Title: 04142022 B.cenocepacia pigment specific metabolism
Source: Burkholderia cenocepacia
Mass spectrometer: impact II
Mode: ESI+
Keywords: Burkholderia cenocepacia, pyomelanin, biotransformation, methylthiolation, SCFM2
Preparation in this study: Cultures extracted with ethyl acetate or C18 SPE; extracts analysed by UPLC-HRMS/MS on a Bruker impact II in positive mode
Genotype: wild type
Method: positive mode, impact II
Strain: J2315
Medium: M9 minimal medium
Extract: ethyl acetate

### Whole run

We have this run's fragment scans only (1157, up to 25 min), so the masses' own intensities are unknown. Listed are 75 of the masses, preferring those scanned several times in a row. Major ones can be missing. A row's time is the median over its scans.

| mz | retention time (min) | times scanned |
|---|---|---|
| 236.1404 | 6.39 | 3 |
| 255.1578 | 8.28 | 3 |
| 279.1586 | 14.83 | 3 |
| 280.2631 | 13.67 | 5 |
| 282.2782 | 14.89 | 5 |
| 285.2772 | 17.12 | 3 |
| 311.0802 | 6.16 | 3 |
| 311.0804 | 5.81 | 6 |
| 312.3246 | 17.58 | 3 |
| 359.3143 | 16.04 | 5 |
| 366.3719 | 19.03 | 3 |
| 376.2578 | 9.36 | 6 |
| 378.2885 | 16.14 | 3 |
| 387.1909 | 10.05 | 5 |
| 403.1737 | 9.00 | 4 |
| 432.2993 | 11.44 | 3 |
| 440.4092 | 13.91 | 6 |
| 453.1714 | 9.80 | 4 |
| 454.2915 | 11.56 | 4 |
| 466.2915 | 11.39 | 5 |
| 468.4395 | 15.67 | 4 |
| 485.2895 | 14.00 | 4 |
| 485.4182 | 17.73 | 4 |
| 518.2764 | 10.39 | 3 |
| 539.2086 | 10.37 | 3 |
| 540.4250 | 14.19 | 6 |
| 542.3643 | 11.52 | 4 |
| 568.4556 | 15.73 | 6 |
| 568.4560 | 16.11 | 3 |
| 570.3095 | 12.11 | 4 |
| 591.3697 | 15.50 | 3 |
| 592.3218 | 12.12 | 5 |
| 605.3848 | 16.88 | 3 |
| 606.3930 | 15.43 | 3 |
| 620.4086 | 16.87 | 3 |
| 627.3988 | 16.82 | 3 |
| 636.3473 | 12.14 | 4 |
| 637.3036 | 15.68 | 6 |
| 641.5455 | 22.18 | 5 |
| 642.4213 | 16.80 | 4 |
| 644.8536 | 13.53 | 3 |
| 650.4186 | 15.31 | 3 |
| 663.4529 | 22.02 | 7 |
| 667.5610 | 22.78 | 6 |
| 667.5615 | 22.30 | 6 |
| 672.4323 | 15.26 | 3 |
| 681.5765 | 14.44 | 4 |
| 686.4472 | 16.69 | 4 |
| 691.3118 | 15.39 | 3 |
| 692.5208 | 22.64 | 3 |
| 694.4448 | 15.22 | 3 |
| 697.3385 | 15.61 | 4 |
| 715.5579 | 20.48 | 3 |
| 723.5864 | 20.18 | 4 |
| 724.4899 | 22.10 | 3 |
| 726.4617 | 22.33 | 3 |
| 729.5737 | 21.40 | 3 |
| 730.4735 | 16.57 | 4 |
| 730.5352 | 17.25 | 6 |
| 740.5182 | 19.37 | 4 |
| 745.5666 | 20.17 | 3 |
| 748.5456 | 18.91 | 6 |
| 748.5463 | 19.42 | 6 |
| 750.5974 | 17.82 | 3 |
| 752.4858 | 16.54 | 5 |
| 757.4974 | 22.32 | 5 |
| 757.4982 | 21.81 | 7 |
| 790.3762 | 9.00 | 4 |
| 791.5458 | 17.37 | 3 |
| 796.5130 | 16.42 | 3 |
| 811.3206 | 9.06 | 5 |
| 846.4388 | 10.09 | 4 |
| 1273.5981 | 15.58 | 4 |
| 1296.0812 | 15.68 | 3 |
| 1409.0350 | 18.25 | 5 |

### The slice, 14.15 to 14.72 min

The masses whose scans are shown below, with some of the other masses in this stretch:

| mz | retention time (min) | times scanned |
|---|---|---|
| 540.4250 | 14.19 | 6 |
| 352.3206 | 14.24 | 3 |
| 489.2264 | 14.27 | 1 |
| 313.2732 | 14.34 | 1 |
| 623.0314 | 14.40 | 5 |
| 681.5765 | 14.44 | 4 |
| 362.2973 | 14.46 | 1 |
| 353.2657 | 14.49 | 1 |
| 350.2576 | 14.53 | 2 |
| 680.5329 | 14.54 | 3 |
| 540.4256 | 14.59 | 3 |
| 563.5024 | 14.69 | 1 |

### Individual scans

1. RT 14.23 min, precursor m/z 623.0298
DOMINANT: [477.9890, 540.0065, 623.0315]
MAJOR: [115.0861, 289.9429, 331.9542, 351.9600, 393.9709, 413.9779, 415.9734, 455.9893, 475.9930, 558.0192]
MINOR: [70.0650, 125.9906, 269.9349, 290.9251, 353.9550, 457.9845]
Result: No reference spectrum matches. No formula scored well. By mass alone: 115.0861 C5H11N2O+, 70.0650 C4H8N+. Possible markers: 70.0650 (proline immonium).

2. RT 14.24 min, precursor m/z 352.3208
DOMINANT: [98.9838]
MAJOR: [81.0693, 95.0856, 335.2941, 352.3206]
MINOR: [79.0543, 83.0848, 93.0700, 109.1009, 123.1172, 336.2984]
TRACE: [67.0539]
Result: Ion formula C22H42NO2+; adduct and structure open.
Fragment ions: m/z 67.0539 C5H7+ | m/z 79.0543 C6H7+ | m/z 81.0693 C6H9+ | m/z 83.0848 C6H11+ | m/z 93.0700 C7H9+ | m/z 95.0856 C7H11+ | m/z 109.1009 C8H13+ | m/z 123.1172 C9H15+ | m/z 335.2941 C22H39O2+ loss of NH3 | m/z 352.3206 precursor

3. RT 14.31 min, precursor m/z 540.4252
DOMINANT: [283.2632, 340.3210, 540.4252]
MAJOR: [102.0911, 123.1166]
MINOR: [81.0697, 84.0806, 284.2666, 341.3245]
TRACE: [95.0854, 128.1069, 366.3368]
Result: Ion C31H58NO6+, likely [M+H]+ of C31H57NO6; structure open.
Fragment ions: m/z 81.0697 C6H9+ | m/z 84.0806 C5H10N+ | m/z 95.0854 C7H11+ | m/z 102.0911 C5H12NO+ | m/z 123.1166 C9H15+ | m/z 128.1069 C7H14NO+ | m/z 283.2632 C18H35O2+ | m/z 340.3210 C21H42NO2+ | m/z 366.3368 C23H44NO2+ loss of C8H14O4 | m/z 540.4252 precursor
Ranked candidates for C31H57NO6 [M+H]+: CCCCCCCCCCCCCCCC(=O)OCCN1C(C)(C)CC(OC(=O)CCC(=O)O)CC1(C)C (in silico), p=23% | none of these, p=77%

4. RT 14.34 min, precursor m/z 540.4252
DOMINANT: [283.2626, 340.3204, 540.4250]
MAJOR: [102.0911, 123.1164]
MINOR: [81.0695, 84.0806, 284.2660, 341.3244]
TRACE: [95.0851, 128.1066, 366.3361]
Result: Ion C31H58NO6+, likely [M+H]+ of C31H57NO6; structure open.
Fragment ions: m/z 81.0695 C6H9+ | m/z 84.0806 C5H10N+ | m/z 95.0851 C7H11+ | m/z 102.0911 C5H12NO+ | m/z 123.1164 C9H15+ | m/z 128.1066 C7H14NO+ | m/z 283.2626 C18H35O2+ | m/z 340.3204 C21H42NO2+ | m/z 366.3361 C23H44NO2+ loss of C8H14O4 | m/z 540.4250 precursor
Ranked candidates for C31H57NO6 [M+H]+: CCCCCCCCCCCCCCCC(=O)OCCN1C(C)(C)CC(OC(=O)CCC(=O)O)CC1(C)C (in silico), p=23% | none of these, p=77%

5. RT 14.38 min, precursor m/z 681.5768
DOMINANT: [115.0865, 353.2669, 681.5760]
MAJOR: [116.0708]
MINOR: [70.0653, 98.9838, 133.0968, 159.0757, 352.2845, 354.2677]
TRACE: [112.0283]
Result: Tentatively CCCCCCCCCCCCCC(CC(=O)NC(CCCN)C(=O)O)OC(=O)C(O)CCCCCCCCC1CC1CCCCCC or a related isomer (C40H76N2O6, [M+H]+).
Fragment ions: m/z 70.0653 C4H8N+ | m/z 115.0865 C5H11N2O+ | m/z 116.0708 C5H10NO2+ | m/z 133.0968 C5H13N2O2+ | m/z 159.0757 C6H11N2O3+ | m/z 352.2845 C21H38NO3+ | m/z 681.5760 precursor
Ranked candidates for C40H76N2O6 [M+H]+: CCCCCCCCCCCCCC(CC(=O)NC(CCCN)C(=O)O)OC(=O)C(O)CCCCCCCCC1CC1CCCCCC, p=32% | CCCCCCCCCCCCCC(CC(=O)NC(CCCN)C(=O)O)OC(=O)CC(O)CCCCCCCC1CC1CCCCCC, p=32% | none of these, p=36%

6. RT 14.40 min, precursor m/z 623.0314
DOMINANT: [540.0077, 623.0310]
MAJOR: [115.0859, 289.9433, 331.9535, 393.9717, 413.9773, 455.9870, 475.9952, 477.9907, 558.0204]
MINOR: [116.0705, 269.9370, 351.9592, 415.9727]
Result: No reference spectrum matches. No formula scored well. By mass alone: 116.0705 C5H10NO2+, 115.0859 C5H11N2O+.

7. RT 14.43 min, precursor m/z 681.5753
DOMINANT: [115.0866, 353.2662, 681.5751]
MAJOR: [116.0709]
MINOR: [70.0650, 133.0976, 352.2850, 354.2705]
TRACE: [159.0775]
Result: Tentatively CCCCCCCCCCCCCC(CC(=O)NC(CCCN)C(=O)O)OC(=O)C(O)CCCCCCCCC1CC1CCCCCC or a related isomer (C40H76N2O6, [M+H]+).
Fragment ions: m/z 70.0650 C4H8N+ | m/z 115.0866 C5H11N2O+ | m/z 116.0709 C5H10NO2+ | m/z 133.0976 C5H13N2O2+ | m/z 352.2850 C21H38NO3+ | m/z 681.5751 precursor
Ranked candidates for C40H76N2O6 [M+H]+: CCCCCCCCCCCCCC(CC(=O)NC(CCCN)C(=O)O)OC(=O)C(O)CCCCCCCCC1CC1CCCCCC, p=32% | CCCCCCCCCCCCCC(CC(=O)NC(CCCN)C(=O)O)OC(=O)CC(O)CCCCCCCC1CC1CCCCCC, p=32% | none of these, p=36%

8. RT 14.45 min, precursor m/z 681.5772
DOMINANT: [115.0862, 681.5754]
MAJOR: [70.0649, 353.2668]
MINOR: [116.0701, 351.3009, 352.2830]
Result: Tentatively CCCCCCCCCCCCCC(CC(=O)NC(CCCN)C(=O)O)OC(=O)C(O)CCCCCCCCC1CC1CCCCCC or a related isomer (C40H76N2O6, [M+H]+).
Fragment ions: m/z 70.0649 C4H8N+ | m/z 115.0862 C5H11N2O+ | m/z 116.0701 C5H10NO2+ | m/z 351.3009 C21H39N2O2+ | m/z 352.2830 C21H38NO3+ | m/z 681.5754 precursor
Ranked candidates for C40H76N2O6 [M+H]+: CCCCCCCCCCCCCC(CC(=O)NC(CCCN)C(=O)O)OC(=O)C(O)CCCCCCCCC1CC1CCCCCC, p=32% | CCCCCCCCCCCCCC(CC(=O)NC(CCCN)C(=O)O)OC(=O)CC(O)CCCCCCCC1CC1CCCCCC, p=32% | none of these, p=36%

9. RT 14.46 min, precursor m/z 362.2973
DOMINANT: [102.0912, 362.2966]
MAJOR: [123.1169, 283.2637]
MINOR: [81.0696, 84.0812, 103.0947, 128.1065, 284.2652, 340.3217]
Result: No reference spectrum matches. No formula scored well. By mass alone: 123.1169 C9H15+, 84.0812 C5H10N+, 81.0696 C6H9+.

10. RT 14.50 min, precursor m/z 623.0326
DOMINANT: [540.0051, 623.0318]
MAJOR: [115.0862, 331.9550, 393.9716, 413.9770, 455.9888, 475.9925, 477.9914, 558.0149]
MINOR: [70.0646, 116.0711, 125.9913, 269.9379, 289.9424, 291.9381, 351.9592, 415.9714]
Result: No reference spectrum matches. No formula scored well. By mass alone: 116.0711 C5H10NO2+, 115.0862 C5H11N2O+, 70.0646 C4H8N+.

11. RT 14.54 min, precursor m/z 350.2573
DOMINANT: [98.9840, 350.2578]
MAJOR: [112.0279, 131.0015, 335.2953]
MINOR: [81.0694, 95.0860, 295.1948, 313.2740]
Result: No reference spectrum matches. No formula scored well. By mass alone: 95.0860 C7H11+, 81.0694 C6H9+.

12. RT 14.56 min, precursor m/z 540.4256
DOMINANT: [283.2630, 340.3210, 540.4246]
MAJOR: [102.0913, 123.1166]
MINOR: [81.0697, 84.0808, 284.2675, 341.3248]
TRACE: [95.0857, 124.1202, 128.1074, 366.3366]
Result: Ion C31H58NO6+, likely [M+H]+ of C31H57NO6; structure open. Class: Fatty Acyls.
Fragment ions: m/z 81.0697 C6H9+ | m/z 84.0808 C5H10N+ | m/z 95.0857 C7H11+ | m/z 102.0913 C5H12NO+ | m/z 123.1166 C9H15+ | m/z 128.1074 C7H14NO+ | m/z 283.2630 C18H35O2+ | m/z 340.3210 C21H42NO2+ | m/z 366.3366 C23H44NO2+ loss of C8H14O4 | m/z 540.4246 precursor
Ranked candidates for C31H57NO6 [M+H]+: CCCCCCCCCCCCCCCC(=O)OCCN1C(C)(C)CC(OC(=O)CCC(=O)O)CC1(C)C (in silico), p=23% | none of these, p=77%

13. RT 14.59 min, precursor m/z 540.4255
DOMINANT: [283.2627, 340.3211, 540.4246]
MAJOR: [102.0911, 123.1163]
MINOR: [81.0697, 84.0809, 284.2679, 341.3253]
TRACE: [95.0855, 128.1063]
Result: Ion C31H58NO6+, likely [M+H]+ of C31H57NO6; structure open.
Fragment ions: m/z 81.0697 C6H9+ | m/z 84.0809 C5H10N+ | m/z 95.0855 C7H11+ | m/z 102.0911 C5H12NO+ | m/z 123.1163 C9H15+ | m/z 128.1063 C7H14NO+ | m/z 283.2627 C18H35O2+ | m/z 340.3211 C21H42NO2+ | m/z 540.4246 precursor
Ranked candidates for C31H57NO6 [M+H]+: CCCCCCCCCCCCCCCC(=O)OCCN1C(C)(C)CC(OC(=O)CCC(=O)O)CC1(C)C (in silico), p=23% | none of these, p=77%

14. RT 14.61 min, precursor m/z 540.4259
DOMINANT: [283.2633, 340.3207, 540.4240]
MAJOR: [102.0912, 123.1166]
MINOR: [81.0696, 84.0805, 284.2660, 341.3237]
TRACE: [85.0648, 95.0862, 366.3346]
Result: Ion C31H58NO6+, likely [M+H]+ of C31H57NO6; structure open. Class: Fatty Acyls.
Fragment ions: m/z 81.0696 C6H9+ | m/z 84.0805 C5H10N+ | m/z 85.0648 C5H9O+ | m/z 95.0862 C7H11+ | m/z 102.0912 C5H12NO+ | m/z 123.1166 C9H15+ | m/z 283.2633 C18H35O2+ | m/z 340.3207 C21H42NO2+ | m/z 366.3346 C23H44NO2+ loss of C8H14O4 | m/z 540.4240 precursor
Ranked candidates for C31H57NO6 [M+H]+: CCCCCCCCCCCCCCCC(=O)OCCN1C(C)(C)CC(OC(=O)CCC(=O)O)CC1(C)C (in silico), p=23% | none of these, p=77%

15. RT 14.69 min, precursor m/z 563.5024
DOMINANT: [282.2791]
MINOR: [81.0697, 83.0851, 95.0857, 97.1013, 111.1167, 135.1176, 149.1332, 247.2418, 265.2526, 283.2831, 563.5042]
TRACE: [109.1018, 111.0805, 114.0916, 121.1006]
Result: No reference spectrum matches. No formula scored well. By mass alone: 149.1332 C11H17+, 135.1176 C10H15+, 111.1167 C8H15+, 97.1013 C7H13+, 95.0857 C7H11+, 83.0851 C6H11+, 81.0697 C6H9+.

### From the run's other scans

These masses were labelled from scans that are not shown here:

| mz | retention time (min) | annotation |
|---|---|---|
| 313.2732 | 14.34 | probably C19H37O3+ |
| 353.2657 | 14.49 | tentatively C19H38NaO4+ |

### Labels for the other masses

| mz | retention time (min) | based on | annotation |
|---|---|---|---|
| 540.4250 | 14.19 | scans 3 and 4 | probably C31H57NO6 [M+H]+ |
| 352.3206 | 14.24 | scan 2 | C22H42NO2+ |
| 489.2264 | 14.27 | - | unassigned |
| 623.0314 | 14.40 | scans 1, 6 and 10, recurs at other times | unassigned (perhaps background, or a peak's tail) |
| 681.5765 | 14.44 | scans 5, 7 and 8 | tentatively CCCCCCCCCCCCCC(CC(=O)NC(CCCN)C(=O)O)OC(=O)C(O)CCCCCCCCC1CC1CCCCCC or an isomer, C40H76N2O6 [M+H]+ |
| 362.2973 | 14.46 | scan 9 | unassigned |
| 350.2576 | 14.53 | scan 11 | unassigned |
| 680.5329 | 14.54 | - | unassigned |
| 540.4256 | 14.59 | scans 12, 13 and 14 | probably C31H57NO6 [M+H]+ |
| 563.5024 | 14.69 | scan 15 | unassigned |